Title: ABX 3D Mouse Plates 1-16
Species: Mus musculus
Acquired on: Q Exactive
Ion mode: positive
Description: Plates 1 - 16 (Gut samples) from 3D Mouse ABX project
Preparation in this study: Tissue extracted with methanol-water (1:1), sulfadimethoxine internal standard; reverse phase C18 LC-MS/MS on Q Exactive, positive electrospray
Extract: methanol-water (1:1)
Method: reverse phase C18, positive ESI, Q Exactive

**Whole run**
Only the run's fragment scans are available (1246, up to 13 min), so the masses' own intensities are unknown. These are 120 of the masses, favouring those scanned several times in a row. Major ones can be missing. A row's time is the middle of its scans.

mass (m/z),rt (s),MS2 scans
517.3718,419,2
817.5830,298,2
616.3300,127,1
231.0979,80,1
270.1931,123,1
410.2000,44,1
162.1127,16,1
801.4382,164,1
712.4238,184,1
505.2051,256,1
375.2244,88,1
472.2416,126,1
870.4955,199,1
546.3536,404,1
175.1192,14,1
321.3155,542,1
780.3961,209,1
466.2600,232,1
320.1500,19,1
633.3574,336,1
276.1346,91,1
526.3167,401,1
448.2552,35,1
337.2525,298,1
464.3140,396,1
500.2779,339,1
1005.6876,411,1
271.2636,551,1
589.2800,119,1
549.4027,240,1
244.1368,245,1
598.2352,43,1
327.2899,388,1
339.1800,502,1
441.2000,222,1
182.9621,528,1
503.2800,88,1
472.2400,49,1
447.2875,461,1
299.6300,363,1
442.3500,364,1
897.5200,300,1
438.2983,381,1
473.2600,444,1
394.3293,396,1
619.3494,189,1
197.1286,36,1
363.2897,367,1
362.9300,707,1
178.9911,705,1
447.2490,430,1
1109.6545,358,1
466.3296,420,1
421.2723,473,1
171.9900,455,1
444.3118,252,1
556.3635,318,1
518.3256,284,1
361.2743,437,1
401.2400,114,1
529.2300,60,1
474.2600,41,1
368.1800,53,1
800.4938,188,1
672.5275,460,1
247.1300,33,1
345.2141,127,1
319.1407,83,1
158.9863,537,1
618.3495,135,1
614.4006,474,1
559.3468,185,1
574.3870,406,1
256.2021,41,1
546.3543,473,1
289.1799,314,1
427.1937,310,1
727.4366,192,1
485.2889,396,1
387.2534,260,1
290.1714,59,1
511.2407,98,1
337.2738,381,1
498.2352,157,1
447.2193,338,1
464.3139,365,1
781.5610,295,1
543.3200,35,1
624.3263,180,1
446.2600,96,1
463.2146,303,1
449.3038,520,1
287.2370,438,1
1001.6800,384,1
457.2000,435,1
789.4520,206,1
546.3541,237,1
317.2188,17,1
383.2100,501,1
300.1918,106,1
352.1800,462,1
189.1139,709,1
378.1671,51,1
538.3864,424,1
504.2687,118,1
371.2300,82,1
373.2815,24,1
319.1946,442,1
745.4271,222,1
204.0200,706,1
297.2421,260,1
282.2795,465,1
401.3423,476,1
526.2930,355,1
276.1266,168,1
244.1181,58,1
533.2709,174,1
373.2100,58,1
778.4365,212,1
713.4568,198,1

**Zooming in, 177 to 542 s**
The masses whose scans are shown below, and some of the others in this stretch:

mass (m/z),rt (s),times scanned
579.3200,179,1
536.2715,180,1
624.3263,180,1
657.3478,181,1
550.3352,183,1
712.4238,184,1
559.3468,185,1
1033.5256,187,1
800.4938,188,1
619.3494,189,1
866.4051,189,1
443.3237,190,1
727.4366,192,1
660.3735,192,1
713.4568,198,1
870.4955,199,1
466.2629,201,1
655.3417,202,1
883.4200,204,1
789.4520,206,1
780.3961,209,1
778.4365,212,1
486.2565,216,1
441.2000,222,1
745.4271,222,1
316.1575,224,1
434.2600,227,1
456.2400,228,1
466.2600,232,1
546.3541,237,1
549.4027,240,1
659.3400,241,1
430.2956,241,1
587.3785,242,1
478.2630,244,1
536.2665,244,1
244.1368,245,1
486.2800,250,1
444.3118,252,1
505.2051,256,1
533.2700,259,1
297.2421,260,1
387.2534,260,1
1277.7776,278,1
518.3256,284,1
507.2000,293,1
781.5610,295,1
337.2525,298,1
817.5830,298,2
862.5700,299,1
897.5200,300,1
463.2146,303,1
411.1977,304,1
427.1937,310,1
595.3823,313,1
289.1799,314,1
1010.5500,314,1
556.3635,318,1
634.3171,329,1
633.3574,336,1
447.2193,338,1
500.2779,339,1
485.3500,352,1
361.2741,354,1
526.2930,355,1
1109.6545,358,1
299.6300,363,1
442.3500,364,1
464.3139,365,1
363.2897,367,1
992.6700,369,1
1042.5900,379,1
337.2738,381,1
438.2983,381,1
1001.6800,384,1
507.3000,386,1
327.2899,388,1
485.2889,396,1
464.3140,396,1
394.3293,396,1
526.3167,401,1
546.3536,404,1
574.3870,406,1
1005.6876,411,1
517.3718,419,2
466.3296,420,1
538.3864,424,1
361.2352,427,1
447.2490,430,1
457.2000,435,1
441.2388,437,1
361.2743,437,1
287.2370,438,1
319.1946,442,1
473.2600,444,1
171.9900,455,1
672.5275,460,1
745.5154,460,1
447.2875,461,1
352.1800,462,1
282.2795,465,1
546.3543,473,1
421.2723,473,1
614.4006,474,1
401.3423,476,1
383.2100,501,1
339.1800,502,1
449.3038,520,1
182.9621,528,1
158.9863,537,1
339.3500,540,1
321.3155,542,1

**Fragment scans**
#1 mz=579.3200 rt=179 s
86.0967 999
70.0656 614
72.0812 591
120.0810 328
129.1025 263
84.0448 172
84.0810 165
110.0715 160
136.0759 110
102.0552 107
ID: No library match. No formula scored well. Small ions: 136.0759 C8H10NO+, 120.0810 C8H10N+, 110.0715 C5H8N3+, 102.0552 C4H8NO2+, 86.0967 C5H12N+, 84.0810 C5H10N+, 84.0448 C4H6NO+, 72.0812 C4H10N+, 70.0656 C4H8N+. Often a marker: 120.0810 (phenylalanine immonium), 110.0715 (histidine immonium), 86.0967 (leucine or isoleucine immonium); isomers are possible.

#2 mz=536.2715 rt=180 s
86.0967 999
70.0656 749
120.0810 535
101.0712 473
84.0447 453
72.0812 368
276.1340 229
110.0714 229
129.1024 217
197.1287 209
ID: Likely formula C25H37N5O8 ([M+H]+, ion C25H38N5O8+).
Ranked candidates for C25H37N5O8 [M+H]+:
- CC(C)CC(NC(=O)C(N)CCC(=O)O)C(=O)NC(CCC(N)=O)C(=O)NC(Cc1ccccc1)C(=O)O (in silico) 15%
- something else 85%
Annotated peaks:
- m/z 276.1340 C14H18N3O3+
- m/z 197.1287 C10H17N2O2+
- m/z 120.0810 C8H10N+
- m/z 110.0714 C5H8N3+
- m/z 101.0712 C4H9N2O+
- m/z 86.0967 C5H12N+
- m/z 84.0447 C4H6NO+
- m/z 72.0812 C4H10N+
- m/z 70.0656 C4H8N+

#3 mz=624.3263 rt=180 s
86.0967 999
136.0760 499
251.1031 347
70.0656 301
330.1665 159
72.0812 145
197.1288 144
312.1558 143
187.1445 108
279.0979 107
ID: Likely formula C29H45N5O10 ([M+H]+, ion C29H46N5O10+). Likely class: Polypeptides.
Annotated peaks:
- m/z 330.1665 C14H24N3O6+
- m/z 312.1558 C14H22N3O5+
- m/z 279.0979 C13H15N2O5+
- m/z 251.1031 C12H15N2O4+
- m/z 197.1288 C10H17N2O2+
- m/z 187.1445 C9H19N2O2+
- m/z 136.0760 C8H10NO+
- m/z 86.0967 C5H12N+
- m/z 72.0812 C4H10N+
- m/z 70.0656 C4H8N+

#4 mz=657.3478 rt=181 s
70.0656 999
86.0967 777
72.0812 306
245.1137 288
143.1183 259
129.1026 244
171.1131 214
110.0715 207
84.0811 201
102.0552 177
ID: Ion formula probably C29H49N6O11+.
Annotated peaks:
- m/z 245.1137 C10H17N2O5+
- m/z 171.1131 C8H15N2O2+
- m/z 143.1183 C7H15N2O+
- m/z 110.0715 C5H8N3+
- m/z 102.0552 C4H8NO2+
- m/z 86.0967 C5H12N+
- m/z 84.0811 C5H10N+
- m/z 72.0812 C4H10N+
- m/z 70.0656 C4H8N+

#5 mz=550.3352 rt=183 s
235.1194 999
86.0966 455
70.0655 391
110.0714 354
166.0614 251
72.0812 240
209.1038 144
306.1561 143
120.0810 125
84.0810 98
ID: Likely formula C26H43N7O6 ([M+H]+, ion C26H44N7O6+). Likely class: Polypeptides.
Annotated peaks:
- m/z 306.1561 C14H20N5O3+
- m/z 235.1194 C11H15N4O2+
- m/z 209.1038 C9H13N4O2+
- m/z 166.0614 C7H8N3O2+
- m/z 120.0810 C8H10N+
- m/z 110.0714 C5H8N3+
- m/z 86.0966 C5H12N+
- m/z 84.0810 C5H10N+
- m/z 72.0812 C4H10N+
- m/z 70.0655 C4H8N+

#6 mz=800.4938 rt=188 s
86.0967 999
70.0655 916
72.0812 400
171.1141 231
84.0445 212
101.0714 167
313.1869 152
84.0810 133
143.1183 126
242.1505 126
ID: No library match. No formula scored well. Small ions: 143.1183 C7H15N2O+, 101.0714 C4H9N2O+, 86.0967 C5H12N+, 84.0810 C5H10N+, 84.0445 C4H6NO+, 72.0812 C4H10N+, 70.0655 C4H8N+. Often a marker: 86.0967 (leucine or isoleucine immonium), 84.0445 (glutamate or glutamine fragment), 70.0655 (proline immonium); isomers are possible.

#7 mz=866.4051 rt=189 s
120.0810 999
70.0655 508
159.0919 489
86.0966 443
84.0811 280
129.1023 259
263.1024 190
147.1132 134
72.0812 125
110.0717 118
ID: Likely formula C41H55N9O12 ([M+H]+, ion C41H56N9O12+). Likely class: Polypeptides.
Ranked candidates for C41H55N9O12 [M+H]+:
- CC(=O)NC(C)C(=O)NC(Cc1ccccc1)C(=O)NC(CC(=O)O)C(=O)NCC(=O)NC(C(=O)NC(Cc1c[nH]c2ccccc12)C(=O)NC(CCCCN)C(=O)O)C(C)O (in silico) 12%
- something else 88%
Annotated peaks:
- m/z 263.1024 C13H15N2O4+
- m/z 159.0919 C10H11N2+
- m/z 147.1132 C6H15N2O2+
- m/z 120.0810 C8H10N+
- m/z 110.0717 C5H8N3+
- m/z 86.0966 C5H12N+
- m/z 84.0811 C5H10N+
- m/z 72.0812 C4H10N+
- m/z 70.0655 C4H8N+

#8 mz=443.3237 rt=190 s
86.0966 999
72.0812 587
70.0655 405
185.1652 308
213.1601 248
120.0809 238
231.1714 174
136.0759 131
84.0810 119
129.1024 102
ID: Likely formula C22H42N4O5 ([M+H]+, ion C22H43N4O5+). Likely class: Polypeptides.
Annotated peaks:
- m/z 231.1714 C11H23N2O3+
- m/z 213.1601 C11H21N2O2+
- m/z 185.1652 C10H21N2O+
- m/z 136.0759 C8H10NO+
- m/z 120.0809 C8H10N+
- m/z 86.0966 C5H12N+
- m/z 84.0810 C5H10N+
- m/z 72.0812 C4H10N+
- m/z 70.0655 C4H8N+

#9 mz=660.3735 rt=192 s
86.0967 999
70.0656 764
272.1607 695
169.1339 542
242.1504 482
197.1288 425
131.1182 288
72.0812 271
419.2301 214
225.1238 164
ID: Likely formula C32H49N7O8 ([M+H]+, ion C32H50N7O8+). Likely class: Polypeptides.
Ranked candidates for C32H49N7O8 [M+H]+:
- CC(C)CC(N)C(=O)NC(CCC(N)=O)C(=O)NC(Cc1ccccc1)C(=O)N1CCCC1C(=O)NC(C(=O)NCC(=O)O)C(C)C (in silico) 15%
- something else 85%
Annotated peaks:
- m/z 419.2301 C21H31N4O5+
- m/z 272.1607 C12H22N3O4+
- m/z 242.1504 C11H20N3O3+
- m/z 225.1238 C11H17N2O3+
- m/z 197.1288 C10H17N2O2+
- m/z 169.1339 C9H17N2O+
- m/z 131.1182 C6H15N2O+
- m/z 86.0967 C5H12N+
- m/z 72.0812 C4H10N+
- m/z 70.0656 C4H8N+

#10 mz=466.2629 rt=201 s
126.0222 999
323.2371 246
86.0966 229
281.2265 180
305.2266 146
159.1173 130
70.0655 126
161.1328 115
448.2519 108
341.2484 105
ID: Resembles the [M+H-2H2O]+ spectrum of taurohyocholic acid (CC(CCC(=O)NCCS(=O)(=O)O)C1CCC2C3C(O)C(O)C4CC(O)CCC4(C)C3CCC12C, m/z 480.2778); the precursor differs by -CH2. That gives C25H40NO5S+. The link is tentative.
Annotated peaks:
- m/z 448.2519 C25H38NO4S+ (H2O lost)
- m/z 341.2484 C23H33O2+
- m/z 323.2371 C23H31O+
- m/z 305.2266 C23H29+
- m/z 161.1328 C12H17+
- m/z 159.1173 C12H15+
- m/z 126.0222 C2H8NO3S+

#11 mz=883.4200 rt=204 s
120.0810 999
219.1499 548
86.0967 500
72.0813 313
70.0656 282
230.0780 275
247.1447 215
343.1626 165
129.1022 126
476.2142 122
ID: Likely formula C42H58N8O13 ([M+H]+, ion C42H59N8O13+). Likely class: Carboxylic acids and derivatives.
Ranked candidates for C42H58N8O13 [M+H]+:
- CCC(C)C(NC(=O)C(CC(=O)O)NC(=O)C(CC(N)=O)NC(=O)C(NC(=O)C(N)Cc1ccccc1)C(C)C)C(=O)NC(Cc1ccccc1)C(=O)NC(CCC(=O)O)C(=O)O (in silico) 11%
- something else 89%
Annotated peaks:
- m/z 247.1447 C14H19N2O2+
- m/z 219.1499 C13H19N2O+
- m/z 120.0810 C8H10N+
- m/z 86.0967 C5H12N+
- m/z 72.0813 C4H10N+
- m/z 70.0656 C4H8N+

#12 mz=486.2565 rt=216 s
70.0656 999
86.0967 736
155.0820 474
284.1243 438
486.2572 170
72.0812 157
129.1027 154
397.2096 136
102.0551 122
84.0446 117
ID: Likely formula C21H35N5O8 ([M+H]+, ion C21H36N5O8+).
Ranked candidates for C21H35N5O8 [M+H]+:
- CCC(C)C(NC(=O)C(CCC(=O)O)NC(=O)CNC(=O)C1CCCN1)C(=O)NC(C)C(=O)O (in silico) 7%
- CC(C)CC(NC(=O)C(CCC(=O)O)NC(=O)CNC(=O)C1CCCN1)C(=O)NC(C)C(=O)O (in silico) 3%
- something else 90%
Annotated peaks:
- m/z 486.2572 precursor
- m/z 397.2096 C18H29N4O6+ (C3H7NO2 lost)
- m/z 284.1243 C12H18N3O5+
- m/z 155.0820 C7H11N2O2+
- m/z 102.0551 C4H8NO2+
- m/z 86.0967 C5H12N+
- m/z 84.0446 C4H6NO+
- m/z 72.0812 C4H10N+
- m/z 70.0656 C4H8N+

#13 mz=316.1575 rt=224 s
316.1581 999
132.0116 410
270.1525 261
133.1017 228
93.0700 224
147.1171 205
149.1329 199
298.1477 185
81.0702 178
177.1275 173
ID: Likely formula C15H25NO4S ([M+H]+, ion C15H26NO4S+). Likely class: Carboxylic acids and derivatives.
Ranked candidates for C15H25NO4S [M+H]+:
- O=C(O)CCCCCCC=CCCC1NC(C(=O)O)CS1 (in silico) 11%
- something else 89%
Annotated peaks:
- m/z 316.1581 precursor
- m/z 298.1477 C15H24NO3S+ (H2O lost)
- m/z 270.1525 C14H24NO2S+ (CH2O2 lost)
- m/z 177.1275 C12H17O+
- m/z 149.1329 C11H17+
- m/z 147.1171 C11H15+
- m/z 133.1017 C10H13+
- m/z 132.0116 C4H6NO2S+
- m/z 93.0700 C7H9+
- m/z 81.0702 C6H9+

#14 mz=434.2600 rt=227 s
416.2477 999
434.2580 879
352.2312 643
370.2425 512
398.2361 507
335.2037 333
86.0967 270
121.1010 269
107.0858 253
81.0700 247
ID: Likely formula C21H39NO6S ([M+H]+, ion C21H40NO6S+).
Annotated peaks:
- m/z 434.2580 precursor
- m/z 416.2477 C21H38NO5S+ (H2O lost)
- m/z 398.2361 C21H36NO4S+ (2 H2O lost)
- m/z 370.2425 C20H36NO3S+ (CH2O2 + H2O lost)
- m/z 352.2312 C20H34NO2S+
- m/z 335.2037 C20H31O2S+
- m/z 121.1010 C9H13+
- m/z 107.0858 C8H11+
- m/z 86.0967 C5H12N+
- m/z 81.0700 C6H9+

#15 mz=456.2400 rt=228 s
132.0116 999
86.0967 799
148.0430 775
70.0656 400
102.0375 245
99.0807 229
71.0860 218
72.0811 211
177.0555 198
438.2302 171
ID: Likely formula C21H39NO6S ([M+Na]+, ion C21H39NNaO6S+). Another ion of the same compound would help confirm this.
Annotated peaks:
- m/z 438.2302 C21H37NNaO5S+ (H2O lost)
- m/z 177.0555 C10H9O3+
- m/z 148.0430 C5H10NO2S+
- m/z 132.0116 C4H6NO2S+
- m/z 102.0375 C4H8NS+
- m/z 99.0807 C6H11O+
- m/z 86.0967 C5H12N+
- m/z 72.0811 C4H10N+
- m/z 71.0860 C5H11+
- m/z 70.0656 C4H8N+

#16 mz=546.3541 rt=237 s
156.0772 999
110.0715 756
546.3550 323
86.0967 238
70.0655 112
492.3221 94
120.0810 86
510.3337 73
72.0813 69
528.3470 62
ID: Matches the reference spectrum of His-CA. Formula C30H47N3O6, ion [M+H]+, structure CC(CCC(=O)NC(Cc1c[nH]cn1)C(=O)O)C1CCC2C3C(O)CC4CC(O)CCC4(C)C3CC(O)C12C. The isomer His-bMCA (CC(CCC(=O)NC(Cc1c[nH]cn1)C(=O)O)C1CCC2C3C(O)C(O)C4CC(O)CCC4(C)C3CCC12C) fits about as well.
Annotated peaks:
- m/z 546.3550 precursor
- m/z 510.3337 C30H44N3O4+ (2 H2O lost)
- m/z 492.3221 C30H42N3O3+ (3 H2O lost)
- m/z 156.0772 C6H10N3O2+
- m/z 120.0810 C8H10N+
- m/z 110.0715 C5H8N3+
- m/z 86.0967 C5H12N+
- m/z 72.0813 C4H10N+
- m/z 70.0655 C4H8N+

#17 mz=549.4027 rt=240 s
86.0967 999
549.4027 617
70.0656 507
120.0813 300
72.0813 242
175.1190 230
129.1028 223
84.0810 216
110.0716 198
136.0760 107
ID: Ion formula probably C30H53N4O5+.
Ranked candidates for C30H52N4O5 [M+H]+:
- Arg-HDCA, CC(CCC(=O)NC(CCCNC(=N)N)C(=O)O)C1CCC2C3CC(O)C4CC(O)CCC4(C)C3CCC12C (in silico) 7%
- Arg-DCA, CC(CCC(=O)NC(CCCNC(=N)N)C(=O)O)C1CCC2C3CCC4CC(O)CCC4(C)C3CC(O)C12C 6%
- something else 87%
Annotated peaks:
- m/z 549.4027 precursor
- m/z 175.1190 C6H15N4O2+
- m/z 136.0760 C8H10NO+
- m/z 120.0813 C8H10N+
- m/z 110.0716 C5H8N3+
- m/z 86.0967 C5H12N+
- m/z 84.0810 C5H10N+
- m/z 72.0813 C4H10N+
- m/z 70.0656 C4H8N+

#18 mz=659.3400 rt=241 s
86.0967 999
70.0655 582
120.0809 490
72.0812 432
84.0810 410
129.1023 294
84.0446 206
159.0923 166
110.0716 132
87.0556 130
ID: Likely formula C32H46N6O9 ([M+H]+, ion C32H47N6O9+).
Annotated peaks:
- m/z 159.0923 C10H11N2+
- m/z 120.0809 C8H10N+
- m/z 110.0716 C5H8N3+
- m/z 87.0556 C3H7N2O+
- m/z 86.0967 C5H12N+
- m/z 84.0810 C5H10N+
- m/z 84.0446 C4H6NO+
- m/z 72.0812 C4H10N+
- m/z 70.0655 C4H8N+

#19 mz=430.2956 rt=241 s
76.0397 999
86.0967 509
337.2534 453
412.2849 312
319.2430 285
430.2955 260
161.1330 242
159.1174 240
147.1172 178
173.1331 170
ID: Ion formula C26H40NO4+; adduct and structure open. Likely class: Steroids and steroid derivatives.
Annotated peaks:
- m/z 430.2955 precursor
- m/z 412.2849 C26H38NO3+ (H2O lost)
- m/z 337.2534 C24H33O+ (C2H7NO3 lost)
- m/z 319.2430 C24H31+
- m/z 173.1331 C13H17+
- m/z 161.1330 C12H17+
- m/z 159.1174 C12H15+
- m/z 147.1172 C11H15+
- m/z 86.0967 C5H12N+
- m/z 76.0397 C2H6NO2+

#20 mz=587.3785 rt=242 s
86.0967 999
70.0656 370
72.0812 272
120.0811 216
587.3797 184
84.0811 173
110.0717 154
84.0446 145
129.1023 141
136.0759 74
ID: Ion formula probably C32H51N4O6+. Another ion of the same compound would help confirm this.
Annotated peaks:
- m/z 587.3797 precursor
- m/z 136.0759 C8H10NO+
- m/z 120.0811 C8H10N+
- m/z 110.0717 C5H8N3+
- m/z 86.0967 C5H12N+
- m/z 84.0811 C5H10N+
- m/z 84.0446 C4H6NO+
- m/z 72.0812 C4H10N+
- m/z 70.0656 C4H8N+

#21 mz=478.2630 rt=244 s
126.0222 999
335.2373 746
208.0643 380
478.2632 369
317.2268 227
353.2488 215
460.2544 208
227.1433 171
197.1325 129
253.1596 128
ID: Ion formula C26H40NO5S+; adduct and structure open. Likely class: Steroids and steroid derivatives.
Annotated peaks:
- m/z 478.2632 precursor
- m/z 460.2544 C26H38NO4S+ (H2O lost)
- m/z 353.2488 C24H33O2+
- m/z 335.2373 C24H31O+
- m/z 317.2268 C24H29+
- m/z 253.1596 C18H21O+
- m/z 227.1433 C16H19O+
- m/z 208.0643 C7H14NO4S+
- m/z 197.1325 C15H17+
- m/z 126.0222 C2H8NO3S+

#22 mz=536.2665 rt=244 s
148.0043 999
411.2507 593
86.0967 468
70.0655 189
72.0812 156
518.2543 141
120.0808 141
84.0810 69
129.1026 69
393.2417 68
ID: Likely formula C26H43NO7S ([M+Na]+, ion C26H43NNaO7S+). Likely class: Steroids and steroid derivatives.
Ranked candidates for C26H43NO7S [M+Na]+:
- 7-oxo-taurodeoxycholate, CC(CCC(=O)NCCS(=O)(=O)O)C1CCC2C3C(=O)CC4CC(O)CCC4(C)C3CC(O)C12C 10%
- something else 90%
Annotated peaks:
- m/z 518.2543 C26H41NNaO6S+ (H2O lost)
- m/z 411.2507 C24H36NaO4+
- m/z 148.0043 C2H7NNaO3S+
- m/z 120.0808 C8H10N+
- m/z 86.0967 C5H12N+
- m/z 84.0810 C5H10N+
- m/z 72.0812 C4H10N+
- m/z 70.0655 C4H8N+

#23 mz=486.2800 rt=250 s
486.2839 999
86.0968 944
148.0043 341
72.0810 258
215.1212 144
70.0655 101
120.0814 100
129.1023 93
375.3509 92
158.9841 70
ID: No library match. No formula scored well. Small ions: 120.0814 C8H10N+, 86.0968 C5H12N+, 72.0810 C4H10N+, 70.0655 C4H8N+. Often a marker: 86.0968 (leucine or isoleucine immonium); isomers are possible.

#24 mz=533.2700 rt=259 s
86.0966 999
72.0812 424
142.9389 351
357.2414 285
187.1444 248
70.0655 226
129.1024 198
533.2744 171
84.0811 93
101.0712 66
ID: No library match. No formula scored well. Small ions: 101.0712 C4H9N2O+, 86.0966 C5H12N+, 84.0811 C5H10N+, 72.0812 C4H10N+, 70.0655 C4H8N+. Often a marker: 86.0966 (leucine or isoleucine immonium), 70.0655 (proline immonium); isomers are possible.

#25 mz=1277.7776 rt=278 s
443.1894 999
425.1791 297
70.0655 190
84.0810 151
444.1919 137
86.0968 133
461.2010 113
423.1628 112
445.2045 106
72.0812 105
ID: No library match. No formula scored well. Small ions: 86.0968 C5H12N+, 84.0810 C5H10N+, 72.0812 C4H10N+, 70.0655 C4H8N+. Often a marker: 84.0810 (lysine or pipecolate immonium), 70.0655 (proline immonium); isomers are possible.

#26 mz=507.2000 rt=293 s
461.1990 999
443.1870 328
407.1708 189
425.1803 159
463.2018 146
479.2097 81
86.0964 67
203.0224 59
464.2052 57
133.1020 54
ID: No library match. No formula scored well. Small ions: 133.1020 C10H13+, 86.0964 C5H12N+.

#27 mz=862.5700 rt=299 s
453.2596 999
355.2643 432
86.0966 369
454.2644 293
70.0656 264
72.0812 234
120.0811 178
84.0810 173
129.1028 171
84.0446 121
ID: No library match. No formula scored well. Small ions: 120.0811 C8H10N+, 86.0966 C5H12N+, 84.0810 C5H10N+, 84.0446 C4H6NO+, 72.0812 C4H10N+, 70.0656 C4H8N+. Often a marker: 120.0811 (phenylalanine immonium), 86.0966 (leucine or isoleucine immonium), 84.0810 (lysine or pipecolate immonium); isomers are possible.

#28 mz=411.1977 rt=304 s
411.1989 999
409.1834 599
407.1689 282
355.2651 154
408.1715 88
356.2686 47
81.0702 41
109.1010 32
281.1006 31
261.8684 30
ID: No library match. No formula scored well. Small ions: 109.1010 C8H13+, 81.0702 C6H9+.

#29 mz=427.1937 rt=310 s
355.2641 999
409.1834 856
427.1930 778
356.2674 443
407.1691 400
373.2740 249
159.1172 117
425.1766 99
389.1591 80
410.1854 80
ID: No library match. No formula scored well. Neutral losses: H2O to 409.1834. Small ions: 159.1172 C12H15+.

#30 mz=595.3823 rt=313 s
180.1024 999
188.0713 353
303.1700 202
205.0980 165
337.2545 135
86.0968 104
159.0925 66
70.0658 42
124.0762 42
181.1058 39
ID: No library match. No formula scored well. Small ions: 159.0925 C10H11N2+, 86.0968 C5H12N+.

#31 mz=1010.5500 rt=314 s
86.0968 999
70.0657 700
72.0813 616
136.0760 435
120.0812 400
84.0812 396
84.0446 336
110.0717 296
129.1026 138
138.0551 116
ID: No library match. No formula scored well. Small ions: 138.0551 C7H8NO2+, 136.0760 C8H10NO+, 120.0812 C8H10N+, 110.0717 C5H8N3+, 86.0968 C5H12N+, 84.0812 C5H10N+, 84.0446 C4H6NO+, 72.0813 C4H10N+, 70.0657 C4H8N+. Often a marker: 136.0760 (tyrosine immonium), 120.0812 (phenylalanine immonium), 110.0717 (histidine immonium); isomers are possible.

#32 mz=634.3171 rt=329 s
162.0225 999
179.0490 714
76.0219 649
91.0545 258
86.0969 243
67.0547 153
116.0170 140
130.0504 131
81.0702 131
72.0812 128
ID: Likely formula C32H47N3O8S ([M+H]+, ion C32H48N3O8S+). Likely class: Carboxylic acids and derivatives.
Ranked candidates for C32H47N3O8S [M+H]+:
- CCCCCCC(CCC=CC=CC=CC=CC=CC=CC(=O)O)NC(CCC(=O)NC(CS)C(=O)NCC(=O)O)C(=O)O 7%
- CCCCCCCCCC=CC=CC=C(C=CC=CC=CC(=O)O)NC(CCC(=O)NC(CS)C(=O)NCC(=O)O)C(=O)O 6%
- CCCCCCC(CCC=CC=CC=CC=CC=CC=CC(=O)O)N(CC(=O)O)C(=O)C(CS)NC(=O)CCC(N)C(=O)O 5%
- CCCCCCCCCC=CC=CC=C(C=CC=CC=CC(=O)O)N(CC(=O)O)C(=O)C(CS)NC(=O)CCC(N)C(=O)O 3%
- something else 79%
Annotated peaks:
- m/z 162.0225 C5H8NO3S+
- m/z 130.0504 C5H8NO3+
- m/z 116.0170 C4H6NOS+
- m/z 91.0545 C7H7+
- m/z 86.0969 C5H12N+
- m/z 81.0702 C6H9+
- m/z 76.0219 C2H6NS+
- m/z 72.0812 C4H10N+
- m/z 67.0547 C5H7+

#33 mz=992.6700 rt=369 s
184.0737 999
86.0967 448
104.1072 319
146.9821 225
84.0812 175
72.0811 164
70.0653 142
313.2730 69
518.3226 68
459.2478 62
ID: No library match. No formula scored well. Small ions: 104.1072 C5H14NO+, 86.0967 C5H12N+, 84.0812 C5H10N+, 72.0811 C4H10N+, 70.0653 C4H8N+. Often a marker: 104.1072 (choline), 84.0812 (lysine or pipecolate immonium); isomers are possible.

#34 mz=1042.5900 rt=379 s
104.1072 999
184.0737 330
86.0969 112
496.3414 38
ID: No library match. No formula scored well. Small ions: 104.1072 C5H14NO+, 86.0969 C5H12N+. Often a marker: 104.1072 (choline); isomers are possible.

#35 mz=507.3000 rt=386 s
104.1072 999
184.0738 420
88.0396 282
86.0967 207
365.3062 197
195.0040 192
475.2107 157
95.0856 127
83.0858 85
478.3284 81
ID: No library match. No formula scored well. Small ions: 104.1072 C5H14NO+, 95.0856 C7H11+, 88.0396 C3H6NO2+, 86.0967 C5H12N+, 83.0858 C6H11+. Often a marker: 104.1072 (choline); isomers are possible.

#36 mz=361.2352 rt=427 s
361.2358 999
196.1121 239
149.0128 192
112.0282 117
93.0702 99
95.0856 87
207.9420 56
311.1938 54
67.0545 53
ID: Ion formula probably C20H34NaO4+. A better scan would help confirm this.

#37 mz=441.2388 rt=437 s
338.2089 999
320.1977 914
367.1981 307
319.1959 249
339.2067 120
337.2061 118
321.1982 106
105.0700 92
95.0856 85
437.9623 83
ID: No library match. No formula scored well. Small ions: 105.0700 C8H9+, 95.0856 C7H11+.

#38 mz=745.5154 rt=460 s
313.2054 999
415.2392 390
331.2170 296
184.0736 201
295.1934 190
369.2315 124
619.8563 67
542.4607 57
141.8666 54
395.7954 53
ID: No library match. Ranked ion formulas (unconfirmed): C46H69N2O6+ 0.09.

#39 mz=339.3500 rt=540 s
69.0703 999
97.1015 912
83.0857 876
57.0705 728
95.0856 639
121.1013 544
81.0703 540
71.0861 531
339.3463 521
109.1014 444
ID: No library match. No formula scored well. Small ions: 121.1013 C9H13+, 109.1014 C8H13+, 97.1015 C7H13+, 95.0856 C7H11+, 83.0857 C6H11+, 81.0703 C6H9+, 71.0861 C5H11+, 69.0703 C5H9+, 57.0705 C4H9+.

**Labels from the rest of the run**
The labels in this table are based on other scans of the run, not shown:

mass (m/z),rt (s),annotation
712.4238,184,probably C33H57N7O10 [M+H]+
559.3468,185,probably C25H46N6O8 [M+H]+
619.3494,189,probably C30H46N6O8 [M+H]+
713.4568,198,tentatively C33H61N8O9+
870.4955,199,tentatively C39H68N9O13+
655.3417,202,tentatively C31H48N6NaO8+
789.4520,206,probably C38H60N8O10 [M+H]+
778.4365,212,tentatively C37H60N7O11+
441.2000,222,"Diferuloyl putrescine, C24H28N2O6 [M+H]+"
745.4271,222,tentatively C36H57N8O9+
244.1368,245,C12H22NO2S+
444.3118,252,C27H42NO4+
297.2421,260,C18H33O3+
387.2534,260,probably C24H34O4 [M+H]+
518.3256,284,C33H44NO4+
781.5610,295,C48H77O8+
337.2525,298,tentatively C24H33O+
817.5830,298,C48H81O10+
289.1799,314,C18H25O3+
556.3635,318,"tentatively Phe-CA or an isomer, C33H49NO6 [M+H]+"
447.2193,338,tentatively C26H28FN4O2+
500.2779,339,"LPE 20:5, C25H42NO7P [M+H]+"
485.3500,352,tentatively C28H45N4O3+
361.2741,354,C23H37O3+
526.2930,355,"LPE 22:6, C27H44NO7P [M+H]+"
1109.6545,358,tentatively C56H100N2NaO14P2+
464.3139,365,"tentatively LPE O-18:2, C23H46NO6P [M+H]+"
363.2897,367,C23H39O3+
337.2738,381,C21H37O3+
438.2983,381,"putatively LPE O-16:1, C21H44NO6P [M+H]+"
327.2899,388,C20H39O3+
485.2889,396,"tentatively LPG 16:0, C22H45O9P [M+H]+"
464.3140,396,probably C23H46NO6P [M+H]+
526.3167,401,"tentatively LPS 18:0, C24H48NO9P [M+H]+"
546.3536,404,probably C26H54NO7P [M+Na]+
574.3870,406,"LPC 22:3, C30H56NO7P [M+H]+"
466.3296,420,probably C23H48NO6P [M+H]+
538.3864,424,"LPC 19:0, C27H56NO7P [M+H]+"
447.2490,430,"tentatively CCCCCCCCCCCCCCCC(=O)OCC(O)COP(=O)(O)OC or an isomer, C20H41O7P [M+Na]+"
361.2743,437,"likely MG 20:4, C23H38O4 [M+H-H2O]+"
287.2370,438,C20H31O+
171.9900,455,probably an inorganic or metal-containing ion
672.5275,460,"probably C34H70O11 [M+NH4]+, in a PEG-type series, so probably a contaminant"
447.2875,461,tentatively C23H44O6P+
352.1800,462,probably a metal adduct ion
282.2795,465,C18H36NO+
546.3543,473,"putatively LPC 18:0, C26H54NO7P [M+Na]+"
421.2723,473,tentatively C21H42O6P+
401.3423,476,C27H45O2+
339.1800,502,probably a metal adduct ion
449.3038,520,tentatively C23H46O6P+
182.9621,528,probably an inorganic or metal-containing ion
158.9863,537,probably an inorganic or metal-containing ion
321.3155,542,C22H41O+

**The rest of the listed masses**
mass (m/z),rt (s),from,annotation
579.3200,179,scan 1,unknown
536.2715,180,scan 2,probably C25H37N5O8 [M+H]+
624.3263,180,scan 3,probably C29H45N5O10 [M+H]+
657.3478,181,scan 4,tentatively C29H49N6O11+
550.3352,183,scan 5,probably C26H43N7O6 [M+H]+
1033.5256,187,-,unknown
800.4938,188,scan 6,unknown
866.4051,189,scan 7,probably C41H55N9O12 [M+H]+
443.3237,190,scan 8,probably C22H42N4O5 [M+H]+
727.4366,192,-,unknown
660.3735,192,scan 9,probably C32H49N7O8 [M+H]+
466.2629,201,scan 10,C25H40NO5S+
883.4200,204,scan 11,probably C42H58N8O13 [M+H]+
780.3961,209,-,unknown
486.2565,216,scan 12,probably C21H35N5O8 [M+H]+
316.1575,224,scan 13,probably C15H25NO4S [M+H]+
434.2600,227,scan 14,probably C21H39NO6S [M+H]+
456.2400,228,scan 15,probably C21H39NO6S [M+Na]+
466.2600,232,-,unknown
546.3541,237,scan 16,"putatively His-CA or an isomer, C30H47N3O6 [M+H]+"
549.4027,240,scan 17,tentatively C30H53N4O5+
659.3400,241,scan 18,probably C32H46N6O9 [M+H]+
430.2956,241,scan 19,C26H40NO4+
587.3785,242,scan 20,tentatively C32H51N4O6+
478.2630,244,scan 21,C26H40NO5S+
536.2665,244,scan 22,probably C26H43NO7S [M+Na]+
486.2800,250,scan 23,unknown
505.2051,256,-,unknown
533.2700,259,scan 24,unknown
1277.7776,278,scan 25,unknown
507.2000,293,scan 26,unknown
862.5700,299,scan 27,unknown
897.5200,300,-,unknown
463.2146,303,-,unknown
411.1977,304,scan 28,unknown
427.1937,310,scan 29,unknown
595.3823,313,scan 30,unknown
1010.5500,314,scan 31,unknown
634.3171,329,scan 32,probably C32H47N3O8S [M+H]+
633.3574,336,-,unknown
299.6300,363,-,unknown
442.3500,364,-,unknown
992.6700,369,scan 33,unknown
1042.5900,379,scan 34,unknown
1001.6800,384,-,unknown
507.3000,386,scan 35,unknown
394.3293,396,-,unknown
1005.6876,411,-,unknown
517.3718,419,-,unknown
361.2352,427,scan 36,tentatively C20H34NaO4+
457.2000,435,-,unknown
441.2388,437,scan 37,unknown
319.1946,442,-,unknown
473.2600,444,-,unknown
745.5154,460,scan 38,unknown
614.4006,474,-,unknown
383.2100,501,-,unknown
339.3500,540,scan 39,unknown